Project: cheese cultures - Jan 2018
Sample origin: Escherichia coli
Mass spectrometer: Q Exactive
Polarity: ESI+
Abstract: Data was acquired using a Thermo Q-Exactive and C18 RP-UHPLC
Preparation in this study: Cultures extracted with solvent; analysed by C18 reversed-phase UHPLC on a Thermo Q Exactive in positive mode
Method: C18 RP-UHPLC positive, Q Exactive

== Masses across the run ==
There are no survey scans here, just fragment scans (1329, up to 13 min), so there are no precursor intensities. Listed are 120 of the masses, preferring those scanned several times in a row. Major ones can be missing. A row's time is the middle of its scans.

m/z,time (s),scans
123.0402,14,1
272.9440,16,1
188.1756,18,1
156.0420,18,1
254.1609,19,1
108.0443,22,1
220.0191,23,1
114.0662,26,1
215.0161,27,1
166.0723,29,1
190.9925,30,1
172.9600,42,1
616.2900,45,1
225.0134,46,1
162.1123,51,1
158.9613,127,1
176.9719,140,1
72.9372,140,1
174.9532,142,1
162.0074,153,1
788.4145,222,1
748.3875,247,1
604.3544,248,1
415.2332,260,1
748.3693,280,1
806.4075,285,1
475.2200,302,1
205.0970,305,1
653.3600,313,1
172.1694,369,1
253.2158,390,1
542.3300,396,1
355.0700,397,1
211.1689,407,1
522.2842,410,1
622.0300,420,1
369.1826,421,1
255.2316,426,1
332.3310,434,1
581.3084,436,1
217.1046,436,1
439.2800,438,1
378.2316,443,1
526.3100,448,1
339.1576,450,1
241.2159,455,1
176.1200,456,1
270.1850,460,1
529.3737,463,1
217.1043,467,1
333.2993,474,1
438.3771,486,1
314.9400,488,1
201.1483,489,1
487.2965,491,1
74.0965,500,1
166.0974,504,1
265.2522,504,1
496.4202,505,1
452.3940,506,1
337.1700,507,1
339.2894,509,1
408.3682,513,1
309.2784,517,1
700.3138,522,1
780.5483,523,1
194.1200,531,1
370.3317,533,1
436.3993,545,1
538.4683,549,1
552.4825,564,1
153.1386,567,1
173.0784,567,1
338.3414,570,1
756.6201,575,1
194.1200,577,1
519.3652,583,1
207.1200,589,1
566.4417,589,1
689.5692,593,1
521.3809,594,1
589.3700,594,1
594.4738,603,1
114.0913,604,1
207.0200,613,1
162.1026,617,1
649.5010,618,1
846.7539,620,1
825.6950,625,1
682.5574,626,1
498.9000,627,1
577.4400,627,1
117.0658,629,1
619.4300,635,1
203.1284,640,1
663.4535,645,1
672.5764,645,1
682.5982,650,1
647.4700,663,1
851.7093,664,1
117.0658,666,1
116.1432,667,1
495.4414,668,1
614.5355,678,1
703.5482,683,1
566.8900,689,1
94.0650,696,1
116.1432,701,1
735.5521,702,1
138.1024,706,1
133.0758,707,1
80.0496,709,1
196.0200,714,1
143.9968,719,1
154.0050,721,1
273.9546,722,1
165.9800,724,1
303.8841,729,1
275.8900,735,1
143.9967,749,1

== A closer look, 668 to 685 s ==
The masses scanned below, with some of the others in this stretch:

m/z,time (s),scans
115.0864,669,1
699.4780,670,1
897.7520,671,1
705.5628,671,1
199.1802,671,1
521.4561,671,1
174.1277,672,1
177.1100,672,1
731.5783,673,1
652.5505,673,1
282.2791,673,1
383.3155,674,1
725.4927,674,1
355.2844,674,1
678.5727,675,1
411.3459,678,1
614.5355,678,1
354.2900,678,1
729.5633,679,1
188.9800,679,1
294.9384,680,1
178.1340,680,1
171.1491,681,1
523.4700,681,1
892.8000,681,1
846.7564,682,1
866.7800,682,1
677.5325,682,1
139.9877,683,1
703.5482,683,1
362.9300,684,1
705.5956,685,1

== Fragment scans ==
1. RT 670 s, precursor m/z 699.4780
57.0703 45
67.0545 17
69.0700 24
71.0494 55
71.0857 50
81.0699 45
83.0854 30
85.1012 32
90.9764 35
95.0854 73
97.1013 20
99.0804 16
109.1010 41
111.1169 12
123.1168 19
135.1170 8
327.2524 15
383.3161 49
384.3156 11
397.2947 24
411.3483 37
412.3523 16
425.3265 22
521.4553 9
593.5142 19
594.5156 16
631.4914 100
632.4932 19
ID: Low-mass fragments fit 95.0854 C7H11+, 81.0699 C6H9+, 71.0857 C5H11+, 71.0494 C4H7O+, 57.0703 C4H9+.

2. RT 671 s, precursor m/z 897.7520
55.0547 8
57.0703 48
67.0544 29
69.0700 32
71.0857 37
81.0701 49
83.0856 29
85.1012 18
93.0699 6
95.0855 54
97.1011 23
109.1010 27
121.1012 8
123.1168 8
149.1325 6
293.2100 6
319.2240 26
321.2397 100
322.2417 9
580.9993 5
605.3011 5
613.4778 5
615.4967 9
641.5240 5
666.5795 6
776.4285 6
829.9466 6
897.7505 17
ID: Assigned product ions: 321.2397 C18H34NaO3+, 95.0855 C7H11+. Best ion formula, uncertain: C55H102NaO7+.

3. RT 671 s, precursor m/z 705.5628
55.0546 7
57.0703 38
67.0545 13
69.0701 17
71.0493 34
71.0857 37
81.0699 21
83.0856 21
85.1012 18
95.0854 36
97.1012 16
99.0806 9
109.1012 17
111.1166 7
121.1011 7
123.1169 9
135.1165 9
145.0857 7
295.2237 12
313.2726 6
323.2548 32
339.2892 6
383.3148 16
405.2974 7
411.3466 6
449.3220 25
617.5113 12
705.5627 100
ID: Low-mass fragments fit 95.0854 C7H11+, 81.0699 C6H9+, 71.0857 C5H11+, 71.0493 C4H7O+, 57.0703 C4H9+. Ranked ion formulas (unconfirmed): C38H77N2O9+, score 0.32.

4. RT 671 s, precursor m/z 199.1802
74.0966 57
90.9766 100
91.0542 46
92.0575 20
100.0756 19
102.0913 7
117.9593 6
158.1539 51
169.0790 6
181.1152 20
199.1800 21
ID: Fragments: 158.1539 C9H20NO+, 100.0756 C5H10NO+, 91.0542 C7H7+, 74.0966 C4H12N+. Best ion formula, uncertain: C11H23N2O+. Class: Organic carbonic acids and derivatives.

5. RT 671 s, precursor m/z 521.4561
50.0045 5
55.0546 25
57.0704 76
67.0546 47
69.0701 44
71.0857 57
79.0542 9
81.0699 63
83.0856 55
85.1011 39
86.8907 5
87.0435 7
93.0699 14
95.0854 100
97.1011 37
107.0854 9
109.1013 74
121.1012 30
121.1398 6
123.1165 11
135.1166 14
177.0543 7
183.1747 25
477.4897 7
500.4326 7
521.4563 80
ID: Fragment formulas: 109.1013 C8H13+, 95.0854 C7H11+, 57.0704 C4H9+. Composition C33H61O4+; not identified further. Class: Glycerolipids.

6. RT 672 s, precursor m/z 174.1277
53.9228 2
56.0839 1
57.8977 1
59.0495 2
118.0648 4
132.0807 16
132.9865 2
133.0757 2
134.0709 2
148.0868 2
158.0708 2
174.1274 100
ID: Mass differences fit C3H6 to 132.0807, C4H8 to 118.0648. Peaks explained: 132.0807 C9H10N+, 118.0648 C8H8N+. Tentatively 2,2,4-Trimethyl-1,2-dihydroquinoline, CC1=CC(C)(C)Nc2ccccc21 (C12H15N, [M+H]+).
Candidates for C12H15N [M+H]+, with the chance of each: 2,2,4-Trimethyl-1,2-dihydroquinoline, CC1=CC(C)(C)Nc2ccccc21, p=59% | not listed, p=41%

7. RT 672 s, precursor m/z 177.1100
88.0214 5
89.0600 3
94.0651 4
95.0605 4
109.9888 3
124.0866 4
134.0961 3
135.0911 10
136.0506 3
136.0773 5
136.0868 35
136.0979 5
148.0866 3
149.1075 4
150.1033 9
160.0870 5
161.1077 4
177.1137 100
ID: Low-mass fragments fit 124.0866 C6H10N3+, 95.0605 C5H7N2+, 94.0651 C6H8N+.

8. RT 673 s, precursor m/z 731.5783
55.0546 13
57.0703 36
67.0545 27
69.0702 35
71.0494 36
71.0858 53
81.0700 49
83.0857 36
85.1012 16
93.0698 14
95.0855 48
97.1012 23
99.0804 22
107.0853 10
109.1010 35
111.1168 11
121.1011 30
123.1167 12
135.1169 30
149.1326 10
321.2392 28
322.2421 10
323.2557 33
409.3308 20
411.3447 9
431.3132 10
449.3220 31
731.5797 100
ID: Fragment formulas: 95.0855 C7H11+, 81.0700 C6H9+, 71.0858 C5H11+, 57.0703 C4H9+. Best ion formula, uncertain: C43H80NaO7+.

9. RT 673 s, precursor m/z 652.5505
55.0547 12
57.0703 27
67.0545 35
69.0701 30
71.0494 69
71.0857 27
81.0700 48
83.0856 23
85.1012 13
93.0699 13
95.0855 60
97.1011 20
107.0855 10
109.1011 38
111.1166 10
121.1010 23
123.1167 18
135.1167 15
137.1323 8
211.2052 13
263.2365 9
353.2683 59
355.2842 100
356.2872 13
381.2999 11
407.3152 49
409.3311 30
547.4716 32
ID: Fragments: 355.2842 C21H39O4+, 71.0494 C4H7O+. triacylglycerol; TG 36:2; C39H70O6; [M+NH4]+.

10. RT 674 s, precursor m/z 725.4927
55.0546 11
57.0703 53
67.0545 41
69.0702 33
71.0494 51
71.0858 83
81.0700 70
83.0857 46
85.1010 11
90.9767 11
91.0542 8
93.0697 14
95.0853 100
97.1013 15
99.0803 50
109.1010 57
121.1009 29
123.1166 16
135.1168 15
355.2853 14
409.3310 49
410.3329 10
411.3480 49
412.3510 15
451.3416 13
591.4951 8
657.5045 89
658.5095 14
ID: Low-mass fragments fit 109.1010 C8H13+, 95.0853 C7H11+, 81.0700 C6H9+, 71.0858 C5H11+, 57.0703 C4H9+. Ranked ion formulas (unconfirmed): C39H69N2O10+, score 0.17.

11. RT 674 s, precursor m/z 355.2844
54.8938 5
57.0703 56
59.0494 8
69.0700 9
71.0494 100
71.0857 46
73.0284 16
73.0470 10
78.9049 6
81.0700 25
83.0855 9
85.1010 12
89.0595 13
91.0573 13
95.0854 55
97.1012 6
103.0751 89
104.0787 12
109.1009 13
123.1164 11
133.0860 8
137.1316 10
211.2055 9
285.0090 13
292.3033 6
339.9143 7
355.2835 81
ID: Fragments: 103.0751 C5H11O2+, 95.0854 C7H11+, 71.0494 C4H7O+, 57.0703 C4H9+. Best ion formula, uncertain: C21H39O4+.

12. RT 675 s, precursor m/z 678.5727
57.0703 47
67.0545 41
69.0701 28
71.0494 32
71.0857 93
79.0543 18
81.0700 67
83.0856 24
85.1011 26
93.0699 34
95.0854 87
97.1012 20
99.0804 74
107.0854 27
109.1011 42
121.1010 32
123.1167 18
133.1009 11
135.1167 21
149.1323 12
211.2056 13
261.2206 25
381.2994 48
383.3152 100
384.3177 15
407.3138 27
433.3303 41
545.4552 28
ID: Low-mass fragments fit 99.0804 C6H11O+, 95.0854 C7H11+, 81.0700 C6H9+, 71.0857 C5H11+, 57.0703 C4H9+.

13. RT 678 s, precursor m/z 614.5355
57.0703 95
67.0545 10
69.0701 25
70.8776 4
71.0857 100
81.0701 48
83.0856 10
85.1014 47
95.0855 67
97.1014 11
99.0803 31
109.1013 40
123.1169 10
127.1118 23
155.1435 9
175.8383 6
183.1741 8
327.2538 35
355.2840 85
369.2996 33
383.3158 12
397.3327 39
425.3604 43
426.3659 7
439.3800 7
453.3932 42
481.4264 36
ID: Fragment formulas: 355.2840 C21H39O4+, 95.0855 C7H11+, 71.0857 C5H11+, 57.0703 C4H9+. [M+NH4]+ of TG 33:0, C36H68O6 (rule-based lipid annotation).

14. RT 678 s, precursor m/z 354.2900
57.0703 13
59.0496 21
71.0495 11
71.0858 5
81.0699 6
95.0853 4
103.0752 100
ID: Low-mass fragments fit 103.0752 C5H11O2+, 81.0699 C6H9+, 71.0495 C4H7O+, 59.0496 C3H7O+, 57.0703 C4H9+.

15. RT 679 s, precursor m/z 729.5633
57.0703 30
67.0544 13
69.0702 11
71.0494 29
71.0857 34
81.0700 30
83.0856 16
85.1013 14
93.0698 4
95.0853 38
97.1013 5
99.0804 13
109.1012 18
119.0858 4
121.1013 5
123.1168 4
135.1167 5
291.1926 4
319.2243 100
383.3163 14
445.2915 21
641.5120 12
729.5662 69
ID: Best ion formula, uncertain: C43H78NaO7+.

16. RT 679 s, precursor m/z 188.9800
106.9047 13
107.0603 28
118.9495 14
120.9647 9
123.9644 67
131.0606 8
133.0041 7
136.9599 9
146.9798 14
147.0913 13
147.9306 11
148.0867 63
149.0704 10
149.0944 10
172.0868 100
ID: No annotation.

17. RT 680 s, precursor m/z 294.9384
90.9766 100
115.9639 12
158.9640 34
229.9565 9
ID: Likely salt cluster ion.

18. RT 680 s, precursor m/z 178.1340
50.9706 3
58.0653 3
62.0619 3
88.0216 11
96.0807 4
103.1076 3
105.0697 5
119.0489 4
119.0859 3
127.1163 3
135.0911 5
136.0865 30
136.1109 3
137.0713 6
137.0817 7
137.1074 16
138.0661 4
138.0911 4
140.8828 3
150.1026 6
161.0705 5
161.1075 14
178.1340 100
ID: Mass differences fit NH3 to 161.1075, C2H4 to 150.1026, C3H6 to 136.0865. Fragments: 137.1074 C8H13N2+, 136.0865 C7H10N3+. Best ion formula, uncertain: C10H16N3+.

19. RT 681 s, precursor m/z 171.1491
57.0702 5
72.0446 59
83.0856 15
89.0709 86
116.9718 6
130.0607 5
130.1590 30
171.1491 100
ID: Tentatively 3-Cyclohexyl-1,1-dimethylurea, CN(C)C(=O)NC1CCCCC1 (C9H18N2O, [M+H]+).
Candidates for C9H18N2O [M+H]+, with the chance of each: 3-Cyclohexyl-1,1-dimethylurea, CN(C)C(=O)NC1CCCCC1, p=54% | not listed, p=46%

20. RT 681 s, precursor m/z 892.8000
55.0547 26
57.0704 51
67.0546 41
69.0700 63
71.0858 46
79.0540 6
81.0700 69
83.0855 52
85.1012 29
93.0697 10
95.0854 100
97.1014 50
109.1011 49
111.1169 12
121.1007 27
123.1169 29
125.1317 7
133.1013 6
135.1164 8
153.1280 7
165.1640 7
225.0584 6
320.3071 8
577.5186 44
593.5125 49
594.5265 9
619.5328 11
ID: Fragment formulas: 95.0854 C7H11+, 81.0700 C6H9+. Tentatively CCCCCC=CCC=CCCCCCCCC(=O)OCC(CO)OC(=O)CCCCCCCC(CCCCCCCCC)OC(=O)CCCCCCCCCCCCCCC or a related isomer (C55H102O7, [M+NH4]+).

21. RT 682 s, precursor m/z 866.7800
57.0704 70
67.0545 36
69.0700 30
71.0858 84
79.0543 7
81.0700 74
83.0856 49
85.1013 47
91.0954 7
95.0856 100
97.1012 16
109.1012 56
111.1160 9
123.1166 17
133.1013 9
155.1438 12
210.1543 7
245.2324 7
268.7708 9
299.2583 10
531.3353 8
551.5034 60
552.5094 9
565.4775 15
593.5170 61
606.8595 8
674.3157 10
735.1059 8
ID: Fragment formulas: 95.0856 C7H11+, 81.0700 C6H9+, 71.0858 C5H11+. C53H104NO7+; most likely C53H100O7 as [M+NH4]+. No structure assigned. Class: Glycerolipids.

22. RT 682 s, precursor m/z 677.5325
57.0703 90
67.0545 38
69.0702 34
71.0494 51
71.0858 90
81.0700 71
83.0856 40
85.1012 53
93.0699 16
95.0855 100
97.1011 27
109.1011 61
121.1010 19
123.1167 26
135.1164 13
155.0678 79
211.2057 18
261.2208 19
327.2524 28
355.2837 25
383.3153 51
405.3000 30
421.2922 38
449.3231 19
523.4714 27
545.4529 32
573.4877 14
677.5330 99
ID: Assigned ions: 155.0678 C6H12NaO3+, 109.1011 C8H13+, 95.0855 C7H11+, 81.0700 C6H9+, 71.0858 C5H11+, 57.0703 C4H9+. Best ion formula, uncertain: C39H74NaO7+.

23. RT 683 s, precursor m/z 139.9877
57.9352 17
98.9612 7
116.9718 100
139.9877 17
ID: Probably not a sample metabolite as such: nickel adduct ion, NiC4H6N2+.

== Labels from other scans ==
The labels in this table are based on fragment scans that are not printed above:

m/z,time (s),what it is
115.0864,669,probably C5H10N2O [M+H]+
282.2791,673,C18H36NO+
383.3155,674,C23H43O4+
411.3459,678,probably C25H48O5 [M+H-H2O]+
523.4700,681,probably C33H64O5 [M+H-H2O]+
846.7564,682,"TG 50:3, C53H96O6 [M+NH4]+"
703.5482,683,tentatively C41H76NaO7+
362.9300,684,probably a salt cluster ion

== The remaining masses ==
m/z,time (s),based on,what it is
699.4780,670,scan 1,not assigned
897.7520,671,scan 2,tentatively C55H102NaO7+
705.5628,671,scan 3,not assigned
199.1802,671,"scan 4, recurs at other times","tentatively C11H23N2O+ (perhaps background, or a peak's tail)"
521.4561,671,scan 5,C33H61O4+
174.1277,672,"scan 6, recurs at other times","tentatively 2,2,4-Trimethyl-1,2-dihydroquinoline, C12H15N [M+H]+, usually a lab contaminant (perhaps background, or a peak's tail)"
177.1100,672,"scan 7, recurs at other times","not assigned (perhaps background, or a peak's tail)"
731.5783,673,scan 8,tentatively C43H80NaO7+
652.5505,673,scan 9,"TG 36:2, C39H70O6 [M+NH4]+"
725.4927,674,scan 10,not assigned
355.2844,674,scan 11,tentatively C21H39O4+
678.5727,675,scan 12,not assigned
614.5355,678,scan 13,"TG 33:0, C36H68O6 [M+NH4]+"
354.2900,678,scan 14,not assigned
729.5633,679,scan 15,tentatively C43H78NaO7+
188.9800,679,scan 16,not assigned
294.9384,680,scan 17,probably a salt cluster ion
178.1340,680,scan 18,tentatively C10H16N3+
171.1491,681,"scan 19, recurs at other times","tentatively 3-Cyclohexyl-1,1-dimethylurea, C9H18N2O [M+H]+ (perhaps background, or a peak's tail)"
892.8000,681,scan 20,"tentatively CCCCCC=CCC=CCCCCCCCC(=O)OCC(CO)OC(=O)CCCCCCCC(CCCCCCCCC)OC(=O)CCCCCCCCCCCCCCC or an isomer, C55H102O7 [M+NH4]+"
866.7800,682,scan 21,probably C53H100O7 [M+NH4]+
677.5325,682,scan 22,tentatively C39H74NaO7+
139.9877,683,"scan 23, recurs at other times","probably a nickel adduct ion (perhaps background, or a peak's tail)"
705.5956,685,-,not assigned